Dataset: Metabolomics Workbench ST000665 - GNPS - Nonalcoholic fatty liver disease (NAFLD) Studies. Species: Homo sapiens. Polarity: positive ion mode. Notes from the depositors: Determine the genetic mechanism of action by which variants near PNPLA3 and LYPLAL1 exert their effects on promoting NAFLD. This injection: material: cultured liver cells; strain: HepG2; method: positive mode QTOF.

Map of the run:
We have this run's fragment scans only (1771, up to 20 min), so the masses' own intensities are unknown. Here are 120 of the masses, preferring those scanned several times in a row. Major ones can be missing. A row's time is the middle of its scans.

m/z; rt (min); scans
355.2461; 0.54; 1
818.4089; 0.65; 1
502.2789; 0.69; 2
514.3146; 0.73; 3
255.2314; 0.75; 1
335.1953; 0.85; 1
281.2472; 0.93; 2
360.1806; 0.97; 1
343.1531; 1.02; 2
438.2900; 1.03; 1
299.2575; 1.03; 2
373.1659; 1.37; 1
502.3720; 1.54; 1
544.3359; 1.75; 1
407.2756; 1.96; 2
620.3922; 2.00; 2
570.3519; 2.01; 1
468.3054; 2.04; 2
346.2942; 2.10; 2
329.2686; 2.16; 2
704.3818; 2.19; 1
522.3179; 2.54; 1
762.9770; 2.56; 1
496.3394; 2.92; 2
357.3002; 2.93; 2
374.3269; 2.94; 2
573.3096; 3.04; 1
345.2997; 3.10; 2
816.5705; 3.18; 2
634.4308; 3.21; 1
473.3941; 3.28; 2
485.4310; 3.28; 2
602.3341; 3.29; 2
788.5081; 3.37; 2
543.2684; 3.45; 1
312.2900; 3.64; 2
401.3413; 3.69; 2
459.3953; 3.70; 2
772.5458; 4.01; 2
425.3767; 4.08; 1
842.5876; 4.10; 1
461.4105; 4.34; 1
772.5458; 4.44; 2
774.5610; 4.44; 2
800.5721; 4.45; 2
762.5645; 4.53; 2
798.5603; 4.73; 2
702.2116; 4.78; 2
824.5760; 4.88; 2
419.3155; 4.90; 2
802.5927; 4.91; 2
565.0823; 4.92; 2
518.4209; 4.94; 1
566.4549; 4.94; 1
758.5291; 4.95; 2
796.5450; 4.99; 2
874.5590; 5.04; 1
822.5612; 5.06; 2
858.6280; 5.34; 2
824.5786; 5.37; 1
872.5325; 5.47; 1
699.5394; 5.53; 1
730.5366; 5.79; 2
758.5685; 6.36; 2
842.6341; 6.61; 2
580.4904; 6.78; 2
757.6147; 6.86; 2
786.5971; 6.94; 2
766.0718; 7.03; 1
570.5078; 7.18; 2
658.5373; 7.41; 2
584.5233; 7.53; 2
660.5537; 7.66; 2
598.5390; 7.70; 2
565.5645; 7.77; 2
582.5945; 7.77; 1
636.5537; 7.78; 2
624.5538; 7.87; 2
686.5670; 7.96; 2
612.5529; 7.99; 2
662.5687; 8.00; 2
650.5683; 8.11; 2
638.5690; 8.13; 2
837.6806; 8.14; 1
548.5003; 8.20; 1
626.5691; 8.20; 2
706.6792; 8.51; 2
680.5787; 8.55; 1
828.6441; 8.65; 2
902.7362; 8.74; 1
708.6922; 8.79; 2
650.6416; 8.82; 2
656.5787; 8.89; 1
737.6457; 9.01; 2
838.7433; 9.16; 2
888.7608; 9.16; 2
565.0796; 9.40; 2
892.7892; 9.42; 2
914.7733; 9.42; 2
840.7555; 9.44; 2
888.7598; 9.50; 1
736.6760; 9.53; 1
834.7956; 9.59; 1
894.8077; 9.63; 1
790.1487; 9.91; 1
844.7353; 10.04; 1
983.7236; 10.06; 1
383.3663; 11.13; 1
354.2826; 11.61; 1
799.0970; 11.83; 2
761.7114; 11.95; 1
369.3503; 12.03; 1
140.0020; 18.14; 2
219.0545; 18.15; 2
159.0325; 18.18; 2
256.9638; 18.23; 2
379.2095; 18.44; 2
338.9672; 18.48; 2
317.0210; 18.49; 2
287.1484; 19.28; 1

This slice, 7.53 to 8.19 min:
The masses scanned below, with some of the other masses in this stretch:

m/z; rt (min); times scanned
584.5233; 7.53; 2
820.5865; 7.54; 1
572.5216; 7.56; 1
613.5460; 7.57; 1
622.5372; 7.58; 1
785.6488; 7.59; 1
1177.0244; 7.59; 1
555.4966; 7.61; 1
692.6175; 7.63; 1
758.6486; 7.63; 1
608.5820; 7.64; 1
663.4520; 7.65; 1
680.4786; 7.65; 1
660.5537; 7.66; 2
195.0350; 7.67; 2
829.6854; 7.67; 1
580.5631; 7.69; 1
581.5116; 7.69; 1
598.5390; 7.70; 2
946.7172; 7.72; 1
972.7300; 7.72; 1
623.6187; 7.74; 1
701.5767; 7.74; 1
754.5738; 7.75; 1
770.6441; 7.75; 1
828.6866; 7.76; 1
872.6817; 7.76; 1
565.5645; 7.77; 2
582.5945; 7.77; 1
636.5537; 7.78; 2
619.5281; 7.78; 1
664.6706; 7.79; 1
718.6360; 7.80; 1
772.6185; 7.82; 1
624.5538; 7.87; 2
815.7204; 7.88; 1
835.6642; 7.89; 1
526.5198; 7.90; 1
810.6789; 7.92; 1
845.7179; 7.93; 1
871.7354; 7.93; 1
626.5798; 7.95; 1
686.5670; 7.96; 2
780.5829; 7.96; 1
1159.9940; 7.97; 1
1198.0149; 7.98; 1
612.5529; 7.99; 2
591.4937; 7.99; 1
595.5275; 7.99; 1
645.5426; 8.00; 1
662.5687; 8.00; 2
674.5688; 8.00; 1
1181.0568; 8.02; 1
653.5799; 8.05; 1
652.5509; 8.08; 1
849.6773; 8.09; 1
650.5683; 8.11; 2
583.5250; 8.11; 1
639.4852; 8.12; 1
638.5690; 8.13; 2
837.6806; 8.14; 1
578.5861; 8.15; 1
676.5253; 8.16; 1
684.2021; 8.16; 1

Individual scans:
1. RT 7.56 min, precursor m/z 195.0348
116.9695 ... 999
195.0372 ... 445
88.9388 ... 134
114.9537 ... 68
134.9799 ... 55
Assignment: Reads as inorganic or metal-containing ion.

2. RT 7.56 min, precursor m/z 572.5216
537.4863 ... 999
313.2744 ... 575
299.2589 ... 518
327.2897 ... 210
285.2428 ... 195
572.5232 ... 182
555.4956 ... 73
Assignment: Fragments are those of a diacylglycerol. Mass fits DG 31:0, C34H66O5, as [M+NH4]+. Sum composition; the individual chains are not resolved.
Annotated peaks: 285.2428: C17H33O3+ | 299.2589: C18H35O3+ | 313.2744: C19H37O3+ | 327.2897: C20H39O3+ | 537.4863: C34H65O4+ loss of H2O + NH3 | 555.4956: C34H67O5+ loss of NH3 | 572.5232: C34H70NO5+ precursor

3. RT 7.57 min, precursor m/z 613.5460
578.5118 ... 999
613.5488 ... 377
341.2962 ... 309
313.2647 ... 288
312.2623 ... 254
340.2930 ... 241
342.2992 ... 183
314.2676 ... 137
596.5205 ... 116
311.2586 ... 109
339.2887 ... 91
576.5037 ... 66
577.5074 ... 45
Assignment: Composition C36H73N2O5+; not identified further. Another ion of the same compound would help confirm this.
Annotated peaks: 311.2586: C19H35O3+ | 313.2647: C21H33N2+ | 339.2887: C21H39O3+ | 342.2992: C20H40NO3+ | 578.5118: C36H68NO4+ loss of H2O + NH3 | 613.5488: C36H73N2O5+ precursor

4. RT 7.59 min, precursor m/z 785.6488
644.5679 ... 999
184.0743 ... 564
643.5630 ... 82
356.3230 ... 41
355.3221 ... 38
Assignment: [M+H]+ of SM 40:2;O2, C45H89N2O6P (rule-based lipid annotation).
Annotated peaks: 184.0743: C5H15NO4P+

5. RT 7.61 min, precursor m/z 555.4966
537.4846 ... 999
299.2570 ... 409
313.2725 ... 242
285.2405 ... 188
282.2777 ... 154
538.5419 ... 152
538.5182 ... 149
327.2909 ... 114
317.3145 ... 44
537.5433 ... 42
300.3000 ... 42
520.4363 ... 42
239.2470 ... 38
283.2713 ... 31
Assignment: Comes out with scan 2, and the two masses fit one molecule, C34H66O5, as [M+NH4]+ there and [M+H]+ here. That would make the ion C34H67O5+.
Annotated peaks: 285.2405: C17H33O3+ | 299.2570: C18H35O3+ | 313.2725: C19H37O3+ | 327.2909: C20H39O3+ | 537.4846: C34H65O4+ loss of H2O

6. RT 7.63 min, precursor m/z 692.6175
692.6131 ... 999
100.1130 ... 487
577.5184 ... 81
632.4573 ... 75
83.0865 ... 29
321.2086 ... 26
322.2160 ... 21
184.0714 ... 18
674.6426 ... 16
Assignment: Low-mass fragments fit 100.1130 C6H14N+, 83.0865 C6H11+.

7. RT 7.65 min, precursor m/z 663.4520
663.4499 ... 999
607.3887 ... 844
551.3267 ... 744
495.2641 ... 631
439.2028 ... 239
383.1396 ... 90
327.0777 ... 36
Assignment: [M+H]+, C42H63O4P, c1cc(C(C)(C)C)cc(C(C)(C)C)c1OP(=O)(Oc1ccc(C(C)(C)C)cc1C(C)(C)C)Oc1ccc(C(C)(C)C)cc1C(C)(C)C, Tris(2,4-di-tert-butylphenyl)phosphate [level 2].
Annotated peaks: 383.1396: C22H24O4P+ | 439.2028: C26H32O4P+ | 495.2641: C30H40O4P+ | 551.3267: C34H48O4P+ | 607.3887: C38H56O4P+ loss of C4H8 | 663.4499: C42H64O4P+ precursor

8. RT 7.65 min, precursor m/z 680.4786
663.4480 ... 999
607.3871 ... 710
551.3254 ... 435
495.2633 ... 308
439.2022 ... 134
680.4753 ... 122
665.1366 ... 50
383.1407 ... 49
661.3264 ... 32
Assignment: Appears at about the same time as scan 7, and the two masses fit one molecule, C42H63O4P, as [M+H]+ there and [M+NH4]+ here. The ion is then C42H67NO4P+.
Annotated peaks: 383.1407: C22H24O4P+ | 439.2022: C26H32O4P+ | 495.2633: C30H40O4P+ | 551.3254: C34H48O4P+ | 607.3871: C38H56O4P+ loss of C4H11N | 680.4753: C42H67NO4P+ precursor

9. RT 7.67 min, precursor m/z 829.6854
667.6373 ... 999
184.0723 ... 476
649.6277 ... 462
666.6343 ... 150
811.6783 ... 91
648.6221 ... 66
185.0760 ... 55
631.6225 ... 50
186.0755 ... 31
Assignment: Precursor loses C6H10O5 to 667.6373, C6H12O6 to 649.6277.

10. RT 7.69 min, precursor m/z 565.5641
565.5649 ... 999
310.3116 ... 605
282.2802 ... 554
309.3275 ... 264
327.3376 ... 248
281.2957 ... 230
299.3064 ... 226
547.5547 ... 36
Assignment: Likely N-[2-(hexadecanoylamino)ethyl]octadecanamide, CCCCCCCCCCCCCCCCCC(=O)NCCNC(=O)CCCCCCCCCCCCCCC or a close isomer (C36H72N2O2, [M+H]+).
Annotated peaks: 281.2957: C18H37N2+ | 282.2802: C18H36NO+ | 299.3064: C18H39N2O+ | 309.3275: C20H41N2+ | 310.3116: C20H40NO+ | 327.3376: C20H43N2O+ | 547.5547: C36H71N2O+ loss of H2O | 565.5649: C36H73N2O2+ precursor

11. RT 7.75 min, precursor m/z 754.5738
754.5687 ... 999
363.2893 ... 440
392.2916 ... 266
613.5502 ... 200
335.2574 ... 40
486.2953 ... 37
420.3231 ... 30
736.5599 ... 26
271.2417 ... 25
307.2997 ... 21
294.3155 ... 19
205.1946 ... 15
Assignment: Level 3: C43H80NO7P | [M+H]+ | PE O-38:4 or isomer.
Annotated peaks: 205.1946: C15H25+ | 271.2417: C20H31+ | 294.3155: C20H40N+ | 307.2997: C21H39O+ | 363.2893: C23H39O3+ | 392.2916: C20H43NO4P+ | 486.2953: C25H45NO6P+ | 754.5687: C43H81NO7P+ precursor

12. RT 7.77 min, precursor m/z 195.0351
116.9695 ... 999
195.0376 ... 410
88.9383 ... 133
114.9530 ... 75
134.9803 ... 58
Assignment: Reads as inorganic or metal-containing ion.

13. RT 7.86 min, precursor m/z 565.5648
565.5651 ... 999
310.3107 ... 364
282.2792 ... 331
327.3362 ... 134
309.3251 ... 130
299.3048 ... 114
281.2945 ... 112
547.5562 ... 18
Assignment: Likely N-[2-(hexadecanoylamino)ethyl]octadecanamide, CCCCCCCCCCCCCCCCCC(=O)NCCNC(=O)CCCCCCCCCCCCCCC or a close isomer (C36H72N2O2, [M+H]+). Class: Fatty Acyls.
Annotated peaks: 281.2945: C18H37N2+ | 282.2792: C18H36NO+ | 299.3048: C18H39N2O+ | 309.3251: C20H41N2+ | 310.3107: C20H40NO+ | 327.3362: C20H43N2O+ | 547.5562: C36H71N2O+ loss of H2O | 565.5651: C36H73N2O2+ precursor

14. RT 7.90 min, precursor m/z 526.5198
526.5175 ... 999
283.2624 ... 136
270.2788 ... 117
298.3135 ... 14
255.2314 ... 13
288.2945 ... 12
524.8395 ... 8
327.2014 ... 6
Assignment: Composition C33H68NO3+; not identified further.
Annotated peaks: 255.2314: C16H31O2+ | 270.2788: C17H36NO+ | 283.2624: C18H35O2+ | 298.3135: C19H40NO+ | 526.5175: C33H68NO3+ precursor

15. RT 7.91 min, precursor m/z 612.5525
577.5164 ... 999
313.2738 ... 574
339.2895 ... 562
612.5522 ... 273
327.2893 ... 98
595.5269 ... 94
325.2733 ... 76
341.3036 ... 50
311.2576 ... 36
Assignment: Fragments are those of a diacylglycerol. Mass fits DG 16:0_18:1, C37H70O5, as [M+NH4]+.
Annotated peaks: 313.2738: C19H37O3+ | 325.2733: C20H37O3+ | 327.2893: C20H39O3+ | 339.2895: C21H39O3+ | 341.3036: C21H41O3+ | 577.5164: C37H69O4+ loss of H2O + NH3 | 595.5269: C37H71O5+ loss of NH3 | 612.5522: C37H74NO5+ precursor

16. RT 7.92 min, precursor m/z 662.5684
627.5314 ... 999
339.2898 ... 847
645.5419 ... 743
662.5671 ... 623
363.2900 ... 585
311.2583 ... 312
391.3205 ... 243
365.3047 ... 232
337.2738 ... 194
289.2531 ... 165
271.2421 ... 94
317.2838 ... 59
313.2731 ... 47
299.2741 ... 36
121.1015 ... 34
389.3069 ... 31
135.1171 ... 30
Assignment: diacylglycerol; DG 38:4; C41H72O5; [M+NH4]+.
Annotated peaks: 271.2421: C20H31+ | 289.2531: C20H33O+ | 311.2583: C19H35O3+ | 313.2731: C19H37O3+ | 317.2838: C22H37O+ | 337.2738: C21H37O3+ | 339.2898: C21H39O3+ | 363.2900: C23H39O3+ | 365.3047: C23H41O3+ | 391.3205: C25H43O3+ | 627.5314: C41H71O4+ loss of H2O + NH3 | 645.5419: C41H73O5+ loss of NH3 | 662.5671: C41H76NO5+ precursor

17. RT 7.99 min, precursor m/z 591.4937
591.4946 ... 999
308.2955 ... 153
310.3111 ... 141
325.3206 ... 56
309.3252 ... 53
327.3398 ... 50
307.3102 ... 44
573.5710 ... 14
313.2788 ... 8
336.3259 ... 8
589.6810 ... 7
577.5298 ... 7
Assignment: Ion formula probably C35H68NaO5+. Another ion of the same compound would help confirm this.

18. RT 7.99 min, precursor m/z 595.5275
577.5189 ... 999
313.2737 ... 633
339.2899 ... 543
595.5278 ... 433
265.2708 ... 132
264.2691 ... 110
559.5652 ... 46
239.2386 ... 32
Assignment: Elutes with scan 15, and the two masses fit one molecule, C37H70O5, as [M+NH4]+ there and [M+H]+ here. So this ion is probably C37H71O5+.
Annotated peaks: 313.2737: C19H37O3+ | 339.2899: C21H39O3+ | 577.5189: C37H69O4+ loss of H2O | 595.5278: C37H71O5+ precursor

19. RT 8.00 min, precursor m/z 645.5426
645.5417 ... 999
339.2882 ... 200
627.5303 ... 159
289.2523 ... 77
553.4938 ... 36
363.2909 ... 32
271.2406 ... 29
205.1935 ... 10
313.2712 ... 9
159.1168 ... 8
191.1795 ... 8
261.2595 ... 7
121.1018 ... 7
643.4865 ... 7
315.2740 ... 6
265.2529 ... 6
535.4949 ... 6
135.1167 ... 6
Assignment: Comes out with scan 16, and the two masses fit one molecule, C41H72O5, as [M+NH4]+ there and [M+H]+ here. The ion is then C41H73O5+.
Annotated peaks: 271.2406: C20H31+ | 289.2523: C20H33O+ | 339.2882: C21H39O3+ | 363.2909: C23H39O3+ | 645.5417: C41H73O5+ precursor

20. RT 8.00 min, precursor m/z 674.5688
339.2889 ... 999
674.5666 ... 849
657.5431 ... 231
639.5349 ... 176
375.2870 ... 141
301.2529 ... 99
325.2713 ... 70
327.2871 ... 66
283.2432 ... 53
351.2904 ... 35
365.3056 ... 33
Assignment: Level 3: DG 18:1_21:4 | C42H72O5 | [M+NH4]+. Chain lengths come from the fragments; sn-positions and double-bond positions are open.
Annotated peaks: 283.2432: C21H31+ | 301.2529: C21H33O+ | 339.2889: C21H39O3+ | 375.2870: C24H39O3+ | 639.5349: C42H71O4+ loss of H2O + NH3 | 657.5431: C42H73O5+ loss of NH3 | 674.5666: C42H76NO5+ precursor

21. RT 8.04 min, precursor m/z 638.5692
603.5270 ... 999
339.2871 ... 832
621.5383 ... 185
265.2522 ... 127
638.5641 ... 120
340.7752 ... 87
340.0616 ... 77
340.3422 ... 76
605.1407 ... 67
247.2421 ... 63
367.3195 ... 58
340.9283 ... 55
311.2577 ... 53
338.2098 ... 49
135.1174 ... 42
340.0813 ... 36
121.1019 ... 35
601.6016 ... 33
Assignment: Composition C39H76NO5+; not identified further.

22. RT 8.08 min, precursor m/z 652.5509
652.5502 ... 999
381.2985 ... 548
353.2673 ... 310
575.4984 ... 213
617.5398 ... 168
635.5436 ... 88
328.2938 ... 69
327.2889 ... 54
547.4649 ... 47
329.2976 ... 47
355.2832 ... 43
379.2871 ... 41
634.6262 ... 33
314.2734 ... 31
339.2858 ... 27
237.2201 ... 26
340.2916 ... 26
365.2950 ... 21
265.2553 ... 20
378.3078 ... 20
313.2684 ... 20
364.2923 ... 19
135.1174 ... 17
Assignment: Composition C39H74NO6+; not identified further.
Annotated peaks: 237.2201: C16H29O+ | 327.2889: C20H39O3+ | 353.2673: C21H37O4+ | 355.2832: C21H39O4+ | 379.2871: C23H39O4+ | 381.2985: C23H41O4+ | 652.5502: C39H74NO6+ precursor

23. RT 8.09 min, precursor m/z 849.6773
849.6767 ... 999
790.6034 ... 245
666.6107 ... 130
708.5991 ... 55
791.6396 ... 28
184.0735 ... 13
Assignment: [M+Na]+ of SM 43:2;O2, C48H95N2O6P.
Annotated peaks: 790.6034: C45H86NNaO6P+ loss of C3H9N | 849.6767: C48H95N2NaO6P+ precursor

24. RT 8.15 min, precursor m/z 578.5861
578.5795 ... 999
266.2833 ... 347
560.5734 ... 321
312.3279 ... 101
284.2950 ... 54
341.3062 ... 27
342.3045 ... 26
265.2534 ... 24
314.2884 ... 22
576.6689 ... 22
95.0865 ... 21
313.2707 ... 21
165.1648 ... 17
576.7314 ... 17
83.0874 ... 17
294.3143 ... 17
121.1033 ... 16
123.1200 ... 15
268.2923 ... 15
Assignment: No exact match. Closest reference: Cer 38:0;O2 ([M+H]+ 596.5976), shifted by -18.0106 (-H2O). Ion formula C38H76NO2+. Treat the relationship as a lead only.
Annotated peaks: 95.0865: C7H11+ | 266.2833: C18H36N+ | 284.2950: C18H38NO+ | 294.3143: C20H40N+ | 312.3279: C20H42NO+ | 560.5734: C38H74NO+ loss of H2O

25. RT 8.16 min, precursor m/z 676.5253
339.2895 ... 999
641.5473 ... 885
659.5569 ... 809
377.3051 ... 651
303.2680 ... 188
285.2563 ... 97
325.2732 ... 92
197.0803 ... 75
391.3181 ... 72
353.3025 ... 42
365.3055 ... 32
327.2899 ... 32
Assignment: Ion formula probably C39H75KNO5+. Another ion of the same compound would help confirm this.
Annotated peaks: 197.0803: C10H13O4+ | 285.2563: C21H33+ | 303.2680: C21H35O+ | 325.2732: C20H37O3+ | 339.2895: C21H39O3+ | 377.3051: C24H41O3+ | 391.3181: C25H43O3+

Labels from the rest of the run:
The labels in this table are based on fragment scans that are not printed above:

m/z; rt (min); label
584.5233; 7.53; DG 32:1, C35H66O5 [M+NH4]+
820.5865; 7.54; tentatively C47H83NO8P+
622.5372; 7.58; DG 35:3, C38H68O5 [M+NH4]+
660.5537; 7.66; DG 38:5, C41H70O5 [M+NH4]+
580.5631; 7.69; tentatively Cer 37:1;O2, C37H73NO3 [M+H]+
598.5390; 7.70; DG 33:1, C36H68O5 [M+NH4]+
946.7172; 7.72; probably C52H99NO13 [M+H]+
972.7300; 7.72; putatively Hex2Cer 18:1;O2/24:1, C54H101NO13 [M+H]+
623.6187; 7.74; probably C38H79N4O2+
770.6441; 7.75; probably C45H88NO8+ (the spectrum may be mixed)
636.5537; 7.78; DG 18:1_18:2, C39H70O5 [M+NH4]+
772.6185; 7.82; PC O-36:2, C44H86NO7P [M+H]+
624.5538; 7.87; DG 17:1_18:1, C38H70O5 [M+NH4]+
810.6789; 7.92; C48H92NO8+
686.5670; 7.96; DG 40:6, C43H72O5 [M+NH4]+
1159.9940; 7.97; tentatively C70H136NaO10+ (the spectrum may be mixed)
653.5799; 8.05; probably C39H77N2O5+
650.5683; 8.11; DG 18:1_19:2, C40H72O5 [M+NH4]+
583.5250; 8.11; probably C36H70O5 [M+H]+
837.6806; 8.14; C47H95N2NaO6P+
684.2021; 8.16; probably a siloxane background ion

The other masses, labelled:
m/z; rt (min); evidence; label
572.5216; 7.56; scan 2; DG 31:0, C34H66O5 [M+NH4]+
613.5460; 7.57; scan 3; probably C36H73N2O5+
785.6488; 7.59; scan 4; SM 40:2;O2, C45H89N2O6P [M+H]+
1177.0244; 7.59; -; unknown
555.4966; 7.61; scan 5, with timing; probably [M+H]+ of the molecule that gives 572.5216 (DG 31:0)
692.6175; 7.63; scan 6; unknown
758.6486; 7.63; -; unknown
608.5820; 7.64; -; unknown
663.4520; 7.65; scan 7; putatively Tris(2,4-di-tert-butylphenyl)phosphate, C42H63O4P [M+H]+, usually a lab contaminant
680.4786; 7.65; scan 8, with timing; probably [M+NH4]+ of the molecule that gives 663.4520 (putatively Tris(2,4-di-tert-butylphenyl)phosphate), usually a lab contaminant
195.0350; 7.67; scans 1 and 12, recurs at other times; probably an inorganic or metal-containing ion (perhaps background, or a peak's tail)
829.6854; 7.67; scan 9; unknown
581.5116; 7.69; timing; probably [M+H]+ of the molecule that gives 598.5390 (DG 33:1)
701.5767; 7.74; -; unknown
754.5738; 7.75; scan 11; tentatively PE O-38:4 or an isomer, C43H80NO7P [M+H]+
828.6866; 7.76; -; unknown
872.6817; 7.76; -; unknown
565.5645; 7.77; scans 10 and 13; likely N-[2-(hexadecanoylamino)ethyl]octadecanamide or an isomer, C36H72N2O2 [M+H]+, usually a lab contaminant
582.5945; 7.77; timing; probably [M+NH4]+ of the molecule that gives 565.5645 (likely N-[2-(hexadecanoylamino)ethyl]octadecanamide or an isomer), usually a lab contaminant
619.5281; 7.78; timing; probably [M+H]+ of the molecule that gives 636.5537 (DG 18:1_18:2)
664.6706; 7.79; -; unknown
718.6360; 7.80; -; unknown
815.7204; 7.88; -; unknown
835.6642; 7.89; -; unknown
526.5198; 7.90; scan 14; C33H68NO3+
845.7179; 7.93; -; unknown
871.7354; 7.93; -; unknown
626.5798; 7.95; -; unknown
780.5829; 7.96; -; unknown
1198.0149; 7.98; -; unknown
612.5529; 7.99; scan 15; DG 16:0_18:1, C37H70O5 [M+NH4]+
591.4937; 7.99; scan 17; tentatively C35H68NaO5+
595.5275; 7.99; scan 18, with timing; probably [M+H]+ of the molecule that gives 612.5529 (DG 16:0_18:1)
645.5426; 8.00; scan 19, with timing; probably [M+H]+ of the molecule that gives 662.5687 (DG 38:4)
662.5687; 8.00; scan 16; DG 38:4, C41H72O5 [M+NH4]+
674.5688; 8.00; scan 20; DG 18:1_21:4, C42H72O5 [M+NH4]+
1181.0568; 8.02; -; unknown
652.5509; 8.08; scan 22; C39H74NO6+
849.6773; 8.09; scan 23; SM 43:2;O2, C48H95N2O6P [M+Na]+
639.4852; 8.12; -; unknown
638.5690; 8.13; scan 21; probably C39H76NO5+
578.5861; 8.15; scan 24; C38H76NO2+
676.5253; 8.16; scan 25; tentatively C39H75KNO5+

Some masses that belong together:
- At 7.56 min, 2 masses probably come from one molecule, DG 31:0 (C34H66O5): 572.5216 [M+NH4]+ and 555.4966 [M+H]+.
- At 7.65 min, 2 masses probably come from one molecule, putatively Tris(2,4-di-tert-butylphenyl)phosphate (C42H63O4P), usually a lab contaminant: 663.4520 [M+H]+ and 680.4786 [M+NH4]+.
- At 7.70 min, 2 masses probably come from one molecule, DG 33:1 (C36H68O5): 598.5390 [M+NH4]+ and 581.5116 [M+H]+.
- At 7.77 min, 2 masses probably come from one molecule, likely N-[2-(hexadecanoylamino)ethyl]octadecanamide or an isomer (C36H72N2O2), usually a lab contaminant: 565.5645 [M+H]+ and 582.5945 [M+NH4]+.
- At 7.78 min, 2 masses probably come from one molecule, DG 18:1_18:2 (C39H70O5): 636.5537 [M+NH4]+ and 619.5281 [M+H]+.
- At 7.99 min, 2 masses probably come from one molecule, DG 16:0_18:1 (C37H70O5): 612.5529 [M+NH4]+ and 595.5275 [M+H]+.
- At 8.00 min, 2 masses probably come from one molecule, DG 38:4 (C41H72O5): 662.5687 [M+NH4]+ and 645.5426 [M+H]+.